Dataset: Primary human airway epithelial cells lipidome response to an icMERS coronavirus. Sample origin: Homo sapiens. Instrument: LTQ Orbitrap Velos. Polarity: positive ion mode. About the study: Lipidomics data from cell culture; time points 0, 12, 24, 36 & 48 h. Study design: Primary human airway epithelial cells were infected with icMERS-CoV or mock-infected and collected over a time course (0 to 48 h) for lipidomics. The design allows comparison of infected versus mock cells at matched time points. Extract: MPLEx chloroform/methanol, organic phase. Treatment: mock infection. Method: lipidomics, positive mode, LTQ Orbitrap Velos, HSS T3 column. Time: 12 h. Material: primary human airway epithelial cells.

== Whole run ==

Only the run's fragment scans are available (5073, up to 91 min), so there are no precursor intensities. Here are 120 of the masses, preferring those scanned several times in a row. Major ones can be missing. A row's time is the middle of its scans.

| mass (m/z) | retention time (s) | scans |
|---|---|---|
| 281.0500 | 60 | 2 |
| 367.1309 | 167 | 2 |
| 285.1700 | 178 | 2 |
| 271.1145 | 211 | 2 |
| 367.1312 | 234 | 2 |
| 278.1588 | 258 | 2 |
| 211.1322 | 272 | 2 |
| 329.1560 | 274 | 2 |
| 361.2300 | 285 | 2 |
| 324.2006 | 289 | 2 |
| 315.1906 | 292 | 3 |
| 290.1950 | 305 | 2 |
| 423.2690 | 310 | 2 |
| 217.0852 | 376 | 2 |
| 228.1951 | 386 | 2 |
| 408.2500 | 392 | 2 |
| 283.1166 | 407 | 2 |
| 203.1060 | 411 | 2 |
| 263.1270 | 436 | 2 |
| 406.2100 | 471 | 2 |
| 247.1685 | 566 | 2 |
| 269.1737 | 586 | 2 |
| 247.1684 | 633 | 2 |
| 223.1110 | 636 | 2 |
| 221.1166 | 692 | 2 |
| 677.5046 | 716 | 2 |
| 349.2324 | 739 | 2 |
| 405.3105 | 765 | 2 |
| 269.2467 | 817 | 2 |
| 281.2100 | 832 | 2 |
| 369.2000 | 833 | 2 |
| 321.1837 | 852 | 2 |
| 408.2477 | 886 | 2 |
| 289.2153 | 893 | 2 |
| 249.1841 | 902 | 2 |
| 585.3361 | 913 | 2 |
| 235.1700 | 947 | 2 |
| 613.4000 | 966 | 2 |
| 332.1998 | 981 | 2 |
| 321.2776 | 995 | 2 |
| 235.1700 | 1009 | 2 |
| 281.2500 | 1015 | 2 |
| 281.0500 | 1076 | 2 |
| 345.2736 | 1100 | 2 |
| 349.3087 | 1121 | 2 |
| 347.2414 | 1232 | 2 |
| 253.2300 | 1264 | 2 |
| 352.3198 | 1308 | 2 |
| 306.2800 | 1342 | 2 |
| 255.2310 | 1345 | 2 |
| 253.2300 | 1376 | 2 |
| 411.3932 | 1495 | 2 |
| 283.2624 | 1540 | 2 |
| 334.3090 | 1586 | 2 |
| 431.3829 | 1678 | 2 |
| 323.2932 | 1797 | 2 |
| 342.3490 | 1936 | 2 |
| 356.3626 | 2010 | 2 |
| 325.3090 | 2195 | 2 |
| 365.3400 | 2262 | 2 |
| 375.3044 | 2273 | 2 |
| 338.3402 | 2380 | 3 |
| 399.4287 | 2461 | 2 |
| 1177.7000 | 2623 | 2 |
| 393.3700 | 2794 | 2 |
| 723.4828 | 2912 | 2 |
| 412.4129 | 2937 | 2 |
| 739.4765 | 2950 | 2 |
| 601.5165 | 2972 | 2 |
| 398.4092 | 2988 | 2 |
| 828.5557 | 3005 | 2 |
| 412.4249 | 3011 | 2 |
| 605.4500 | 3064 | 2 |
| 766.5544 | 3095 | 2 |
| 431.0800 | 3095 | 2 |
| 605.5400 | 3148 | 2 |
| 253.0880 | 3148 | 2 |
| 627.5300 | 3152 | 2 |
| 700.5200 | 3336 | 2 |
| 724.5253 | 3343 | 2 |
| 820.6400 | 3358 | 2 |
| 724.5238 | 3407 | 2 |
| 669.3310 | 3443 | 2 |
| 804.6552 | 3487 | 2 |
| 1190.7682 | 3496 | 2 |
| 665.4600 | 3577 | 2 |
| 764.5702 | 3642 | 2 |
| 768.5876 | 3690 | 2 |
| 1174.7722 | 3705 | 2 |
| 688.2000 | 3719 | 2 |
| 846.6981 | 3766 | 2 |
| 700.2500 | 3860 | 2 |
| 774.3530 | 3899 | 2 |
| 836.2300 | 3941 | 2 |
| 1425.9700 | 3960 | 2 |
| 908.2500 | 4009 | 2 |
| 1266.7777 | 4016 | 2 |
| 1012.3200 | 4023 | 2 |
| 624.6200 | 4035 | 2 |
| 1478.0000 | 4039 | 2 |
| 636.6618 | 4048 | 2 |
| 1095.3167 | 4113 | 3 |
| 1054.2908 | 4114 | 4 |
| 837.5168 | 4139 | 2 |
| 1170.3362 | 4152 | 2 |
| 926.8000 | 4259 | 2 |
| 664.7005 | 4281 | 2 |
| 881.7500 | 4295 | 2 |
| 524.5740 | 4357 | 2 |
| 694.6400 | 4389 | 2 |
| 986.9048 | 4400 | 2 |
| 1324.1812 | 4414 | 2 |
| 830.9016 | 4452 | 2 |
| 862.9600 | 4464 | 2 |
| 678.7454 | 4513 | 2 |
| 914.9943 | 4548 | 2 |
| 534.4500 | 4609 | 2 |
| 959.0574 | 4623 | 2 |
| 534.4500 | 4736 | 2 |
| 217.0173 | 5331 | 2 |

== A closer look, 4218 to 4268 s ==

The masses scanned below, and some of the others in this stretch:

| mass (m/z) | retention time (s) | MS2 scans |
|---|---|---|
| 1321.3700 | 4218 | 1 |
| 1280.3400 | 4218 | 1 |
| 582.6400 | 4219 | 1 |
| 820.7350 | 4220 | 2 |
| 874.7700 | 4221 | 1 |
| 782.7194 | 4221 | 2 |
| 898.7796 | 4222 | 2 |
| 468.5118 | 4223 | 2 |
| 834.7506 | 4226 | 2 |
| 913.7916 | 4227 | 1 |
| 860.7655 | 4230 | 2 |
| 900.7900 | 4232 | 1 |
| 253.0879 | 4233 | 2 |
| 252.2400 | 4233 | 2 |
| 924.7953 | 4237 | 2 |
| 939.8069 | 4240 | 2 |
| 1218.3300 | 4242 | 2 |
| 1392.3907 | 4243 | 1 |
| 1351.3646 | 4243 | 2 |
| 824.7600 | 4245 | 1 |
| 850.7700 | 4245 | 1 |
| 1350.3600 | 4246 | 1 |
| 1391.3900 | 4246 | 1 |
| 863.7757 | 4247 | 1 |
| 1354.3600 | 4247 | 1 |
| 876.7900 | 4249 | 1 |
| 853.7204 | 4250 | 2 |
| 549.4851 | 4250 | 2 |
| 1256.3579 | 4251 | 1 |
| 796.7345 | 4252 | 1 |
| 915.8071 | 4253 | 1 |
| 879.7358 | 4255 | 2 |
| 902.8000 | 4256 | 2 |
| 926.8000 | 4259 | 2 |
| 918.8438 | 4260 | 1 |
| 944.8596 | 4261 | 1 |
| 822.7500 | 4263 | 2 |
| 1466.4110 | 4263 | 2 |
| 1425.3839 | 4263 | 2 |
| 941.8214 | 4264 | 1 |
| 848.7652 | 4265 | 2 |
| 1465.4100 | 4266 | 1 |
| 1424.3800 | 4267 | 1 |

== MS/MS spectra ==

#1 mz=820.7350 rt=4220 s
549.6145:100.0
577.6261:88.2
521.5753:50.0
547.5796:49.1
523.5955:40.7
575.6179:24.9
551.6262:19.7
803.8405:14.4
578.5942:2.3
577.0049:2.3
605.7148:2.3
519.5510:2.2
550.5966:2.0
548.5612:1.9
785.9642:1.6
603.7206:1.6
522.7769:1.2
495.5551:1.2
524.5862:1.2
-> Ion formula probably C51H98NO6+.

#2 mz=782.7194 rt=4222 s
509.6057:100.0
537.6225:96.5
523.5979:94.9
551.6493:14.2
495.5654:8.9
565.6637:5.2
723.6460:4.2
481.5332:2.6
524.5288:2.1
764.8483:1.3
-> Composition C48H96NO6+; not identified further. This scan alone may not settle the call.

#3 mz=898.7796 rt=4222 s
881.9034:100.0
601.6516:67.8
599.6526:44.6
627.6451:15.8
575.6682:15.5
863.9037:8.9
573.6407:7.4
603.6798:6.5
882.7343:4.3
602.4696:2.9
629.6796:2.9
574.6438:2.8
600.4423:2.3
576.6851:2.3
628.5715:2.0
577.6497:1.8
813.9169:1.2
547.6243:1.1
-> Ion formula probably C57H104NO6+.

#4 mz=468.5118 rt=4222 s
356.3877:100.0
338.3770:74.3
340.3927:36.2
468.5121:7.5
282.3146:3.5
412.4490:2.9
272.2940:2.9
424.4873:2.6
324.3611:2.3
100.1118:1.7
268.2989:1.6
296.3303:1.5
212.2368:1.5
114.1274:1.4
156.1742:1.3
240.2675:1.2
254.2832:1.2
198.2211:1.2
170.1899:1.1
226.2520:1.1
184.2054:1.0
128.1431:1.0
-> Ion formula probably C31H66NO+.
Peak formulas, by exact mass: m/z 338.3770 C23H48N+ | m/z 340.3927 C23H50N+ | m/z 356.3877 C23H50NO+ | m/z 468.5121 C31H66NO+ precursor

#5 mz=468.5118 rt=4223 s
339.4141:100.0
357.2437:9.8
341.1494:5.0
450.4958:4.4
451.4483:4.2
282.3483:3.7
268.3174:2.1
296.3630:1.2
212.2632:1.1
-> Composition C31H66NO+; not identified further. This scan alone may not settle the call. Much of the strong signal is not assigned to this ion.

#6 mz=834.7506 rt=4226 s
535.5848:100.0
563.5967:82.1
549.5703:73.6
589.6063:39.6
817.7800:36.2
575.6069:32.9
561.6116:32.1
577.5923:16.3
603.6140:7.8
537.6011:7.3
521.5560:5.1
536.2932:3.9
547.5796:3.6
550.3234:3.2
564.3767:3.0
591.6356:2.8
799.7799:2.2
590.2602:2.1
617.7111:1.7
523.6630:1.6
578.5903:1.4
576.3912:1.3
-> Composition C52H100NO6+; not identified further. This scan alone may not settle the call.

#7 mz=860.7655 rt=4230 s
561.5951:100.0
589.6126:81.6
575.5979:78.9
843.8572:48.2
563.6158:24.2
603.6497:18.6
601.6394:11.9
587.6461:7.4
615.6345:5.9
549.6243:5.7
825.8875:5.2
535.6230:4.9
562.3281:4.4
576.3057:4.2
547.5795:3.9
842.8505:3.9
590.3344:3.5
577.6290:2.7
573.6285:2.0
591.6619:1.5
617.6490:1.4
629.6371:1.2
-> Ion formula probably C54H102NO6+.
Peak formulas, by exact mass: m/z 561.5951 C39H77O+ | m/z 587.6461 C42H83+

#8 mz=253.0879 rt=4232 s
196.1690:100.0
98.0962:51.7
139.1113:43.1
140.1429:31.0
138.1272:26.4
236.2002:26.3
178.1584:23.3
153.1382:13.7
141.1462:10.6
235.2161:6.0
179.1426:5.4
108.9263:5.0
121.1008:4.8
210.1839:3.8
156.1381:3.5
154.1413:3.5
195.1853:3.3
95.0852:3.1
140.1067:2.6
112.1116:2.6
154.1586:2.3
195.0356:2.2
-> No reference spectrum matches. No confident formula.

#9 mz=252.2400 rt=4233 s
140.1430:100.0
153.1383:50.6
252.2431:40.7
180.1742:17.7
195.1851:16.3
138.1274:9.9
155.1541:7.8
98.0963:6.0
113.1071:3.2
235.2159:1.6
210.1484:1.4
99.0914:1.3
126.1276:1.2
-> Likely formula C15H29N3 ([M+H]+, ion C15H30N3+).
Peak formulas, by exact mass: m/z 98.0963 C6H12N+ | m/z 138.1274 C9H16N+ | m/z 140.1430 C9H18N+ | m/z 153.1383 C9H17N2+ | m/z 155.1541 C9H19N2+ | m/z 180.1742 C12H22N+ | m/z 195.1851 C12H23N2+ | m/z 252.2431 C15H30N3+ precursor

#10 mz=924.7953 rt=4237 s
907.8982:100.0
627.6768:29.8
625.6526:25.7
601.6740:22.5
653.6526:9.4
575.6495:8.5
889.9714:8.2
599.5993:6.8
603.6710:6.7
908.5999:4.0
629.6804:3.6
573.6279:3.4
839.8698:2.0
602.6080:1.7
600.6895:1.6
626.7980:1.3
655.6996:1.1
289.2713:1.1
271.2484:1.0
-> Ion formula probably C59H106NO6+. Much of the strong signal is not assigned to this ion.

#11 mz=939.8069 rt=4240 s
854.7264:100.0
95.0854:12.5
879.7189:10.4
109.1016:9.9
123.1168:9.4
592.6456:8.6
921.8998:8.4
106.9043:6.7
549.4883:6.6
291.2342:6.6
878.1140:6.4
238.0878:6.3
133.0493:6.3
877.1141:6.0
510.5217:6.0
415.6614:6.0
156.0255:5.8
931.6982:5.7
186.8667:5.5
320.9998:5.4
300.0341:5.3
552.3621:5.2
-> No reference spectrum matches. No confident formula. Fragments with one fitting formula: 123.1168 C9H15+, 109.1016 C8H13+, 95.0854 C7H11+.

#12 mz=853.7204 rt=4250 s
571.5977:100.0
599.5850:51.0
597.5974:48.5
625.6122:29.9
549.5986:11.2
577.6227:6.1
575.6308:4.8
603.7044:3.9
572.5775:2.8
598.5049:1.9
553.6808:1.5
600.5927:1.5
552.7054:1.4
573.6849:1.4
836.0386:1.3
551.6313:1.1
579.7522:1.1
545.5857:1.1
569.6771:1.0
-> Composition C53H98NaO6+; not identified further. This scan alone may not settle the call.

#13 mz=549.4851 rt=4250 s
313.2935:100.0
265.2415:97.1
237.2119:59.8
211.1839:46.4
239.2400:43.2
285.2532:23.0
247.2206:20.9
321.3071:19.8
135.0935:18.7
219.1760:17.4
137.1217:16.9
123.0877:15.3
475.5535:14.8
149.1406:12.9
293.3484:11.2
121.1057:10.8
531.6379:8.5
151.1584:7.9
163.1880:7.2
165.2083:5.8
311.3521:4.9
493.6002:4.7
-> Composition C35H65O4+; not identified further. This scan alone may not settle the call. Much of the strong signal is not assigned to this ion.

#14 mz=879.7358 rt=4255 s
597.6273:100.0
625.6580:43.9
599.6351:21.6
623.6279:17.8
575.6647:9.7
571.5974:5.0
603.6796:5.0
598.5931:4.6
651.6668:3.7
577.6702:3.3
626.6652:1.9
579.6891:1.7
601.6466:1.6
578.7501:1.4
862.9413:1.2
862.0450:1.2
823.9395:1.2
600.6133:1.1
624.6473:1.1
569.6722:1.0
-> Likely formula C55H100O6 ([M+Na]+, ion C55H100NaO6+). This scan alone may not settle the call.
Peak formulas, by exact mass: m/z 603.6796 C43H87+

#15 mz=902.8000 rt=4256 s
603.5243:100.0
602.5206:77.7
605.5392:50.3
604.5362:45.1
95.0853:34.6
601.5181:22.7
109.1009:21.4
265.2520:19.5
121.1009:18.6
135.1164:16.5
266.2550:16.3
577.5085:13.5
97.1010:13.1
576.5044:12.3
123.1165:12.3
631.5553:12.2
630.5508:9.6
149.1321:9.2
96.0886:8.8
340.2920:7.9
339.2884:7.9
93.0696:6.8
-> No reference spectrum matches. No confident formula. Fragments with one fitting formula: 149.1321 C11H17+, 135.1164 C10H15+, 123.1165 C9H15+, 121.1009 C9H13+, 109.1009 C8H13+, 97.1010 C7H13+, 95.0853 C7H11+, 93.0696 C7H9+.

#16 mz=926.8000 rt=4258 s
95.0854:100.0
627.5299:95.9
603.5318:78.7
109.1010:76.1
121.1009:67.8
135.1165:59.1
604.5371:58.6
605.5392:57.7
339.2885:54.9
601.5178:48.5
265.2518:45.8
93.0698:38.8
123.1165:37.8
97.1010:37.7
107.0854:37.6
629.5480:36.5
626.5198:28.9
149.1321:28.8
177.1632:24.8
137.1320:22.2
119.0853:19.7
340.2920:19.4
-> Ion formula probably C59H106NO6+. The selected precursor is its M+2 isotope peak.

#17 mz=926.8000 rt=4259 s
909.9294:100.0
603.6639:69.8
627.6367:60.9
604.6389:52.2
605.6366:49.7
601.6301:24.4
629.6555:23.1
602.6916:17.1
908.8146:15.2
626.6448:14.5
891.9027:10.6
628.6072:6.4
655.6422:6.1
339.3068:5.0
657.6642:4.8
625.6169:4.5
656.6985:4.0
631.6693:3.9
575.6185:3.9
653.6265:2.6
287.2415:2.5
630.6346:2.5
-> Ion formula probably C59H106NO6+. The selected precursor is its M+2 isotope peak.

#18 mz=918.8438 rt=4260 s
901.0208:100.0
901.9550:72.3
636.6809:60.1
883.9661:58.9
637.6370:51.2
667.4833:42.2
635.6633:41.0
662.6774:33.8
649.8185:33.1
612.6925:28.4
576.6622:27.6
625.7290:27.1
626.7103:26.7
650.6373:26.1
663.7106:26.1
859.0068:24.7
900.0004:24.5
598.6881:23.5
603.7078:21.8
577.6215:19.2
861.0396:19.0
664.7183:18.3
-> Ion formula probably C58H112NO6+.

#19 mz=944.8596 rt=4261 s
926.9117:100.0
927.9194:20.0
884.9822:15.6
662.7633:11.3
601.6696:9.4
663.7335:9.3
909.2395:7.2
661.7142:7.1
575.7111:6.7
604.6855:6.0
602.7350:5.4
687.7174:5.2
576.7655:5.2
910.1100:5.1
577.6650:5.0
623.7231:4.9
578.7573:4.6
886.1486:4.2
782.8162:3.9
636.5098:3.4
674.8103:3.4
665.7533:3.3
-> Ion formula probably C60H114NO6+.

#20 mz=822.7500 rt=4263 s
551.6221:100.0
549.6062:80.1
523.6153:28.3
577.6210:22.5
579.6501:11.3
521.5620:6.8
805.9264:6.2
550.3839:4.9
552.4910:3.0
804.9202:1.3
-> Composition C51H100NO6+; not identified further. This scan alone may not settle the call.

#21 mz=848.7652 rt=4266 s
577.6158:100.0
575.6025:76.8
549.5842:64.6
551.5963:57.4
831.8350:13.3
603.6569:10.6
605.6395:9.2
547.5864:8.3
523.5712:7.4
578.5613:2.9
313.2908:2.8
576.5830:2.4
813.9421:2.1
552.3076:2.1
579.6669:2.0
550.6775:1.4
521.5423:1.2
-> Composition C53H102NO6+; not identified further. Class: Glycerolipids. This scan alone may not settle the call.

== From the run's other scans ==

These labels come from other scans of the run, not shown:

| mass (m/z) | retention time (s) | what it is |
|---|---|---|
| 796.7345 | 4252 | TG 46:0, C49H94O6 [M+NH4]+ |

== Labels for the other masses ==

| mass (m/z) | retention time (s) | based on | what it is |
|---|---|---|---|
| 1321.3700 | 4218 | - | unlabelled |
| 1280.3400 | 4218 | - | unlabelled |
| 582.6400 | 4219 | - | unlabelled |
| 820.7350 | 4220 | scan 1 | tentatively C51H98NO6+ |
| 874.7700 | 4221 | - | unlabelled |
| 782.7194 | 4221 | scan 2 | probably C48H96NO6+ |
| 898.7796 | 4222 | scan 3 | tentatively C57H104NO6+ |
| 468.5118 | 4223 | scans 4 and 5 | tentatively C31H66NO+ |
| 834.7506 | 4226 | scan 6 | probably C52H100NO6+ |
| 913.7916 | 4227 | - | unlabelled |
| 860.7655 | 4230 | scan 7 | tentatively C54H102NO6+ |
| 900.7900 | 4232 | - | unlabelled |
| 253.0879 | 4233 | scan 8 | unlabelled |
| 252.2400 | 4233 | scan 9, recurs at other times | probably C15H29N3 [M+H]+ (perhaps background, or a peak's tail) |
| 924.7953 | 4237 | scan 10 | tentatively C59H106NO6+ (the spectrum may be mixed) |
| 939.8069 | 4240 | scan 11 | unlabelled |
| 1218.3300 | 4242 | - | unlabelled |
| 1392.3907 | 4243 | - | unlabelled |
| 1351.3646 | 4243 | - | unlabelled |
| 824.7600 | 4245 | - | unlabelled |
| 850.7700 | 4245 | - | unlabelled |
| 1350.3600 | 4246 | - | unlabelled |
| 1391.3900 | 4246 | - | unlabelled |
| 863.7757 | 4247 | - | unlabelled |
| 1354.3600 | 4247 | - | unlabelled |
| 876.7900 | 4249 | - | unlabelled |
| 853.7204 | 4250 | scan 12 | probably C53H98NaO6+ |
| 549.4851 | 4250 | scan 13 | probably C35H65O4+ (the spectrum may be mixed) |
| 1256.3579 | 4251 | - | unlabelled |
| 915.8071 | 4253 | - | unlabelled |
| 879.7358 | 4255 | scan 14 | probably C55H100O6 [M+Na]+ |
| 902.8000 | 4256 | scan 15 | unlabelled |
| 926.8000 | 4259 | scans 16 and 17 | perhaps an isotope peak of C59H106NO6+ |
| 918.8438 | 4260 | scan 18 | tentatively C58H112NO6+ |
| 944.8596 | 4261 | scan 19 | tentatively C60H114NO6+ |
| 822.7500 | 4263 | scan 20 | probably C51H100NO6+ |
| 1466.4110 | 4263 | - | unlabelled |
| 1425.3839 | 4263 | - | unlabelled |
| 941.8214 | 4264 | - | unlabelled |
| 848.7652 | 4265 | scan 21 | probably C53H102NO6+ |
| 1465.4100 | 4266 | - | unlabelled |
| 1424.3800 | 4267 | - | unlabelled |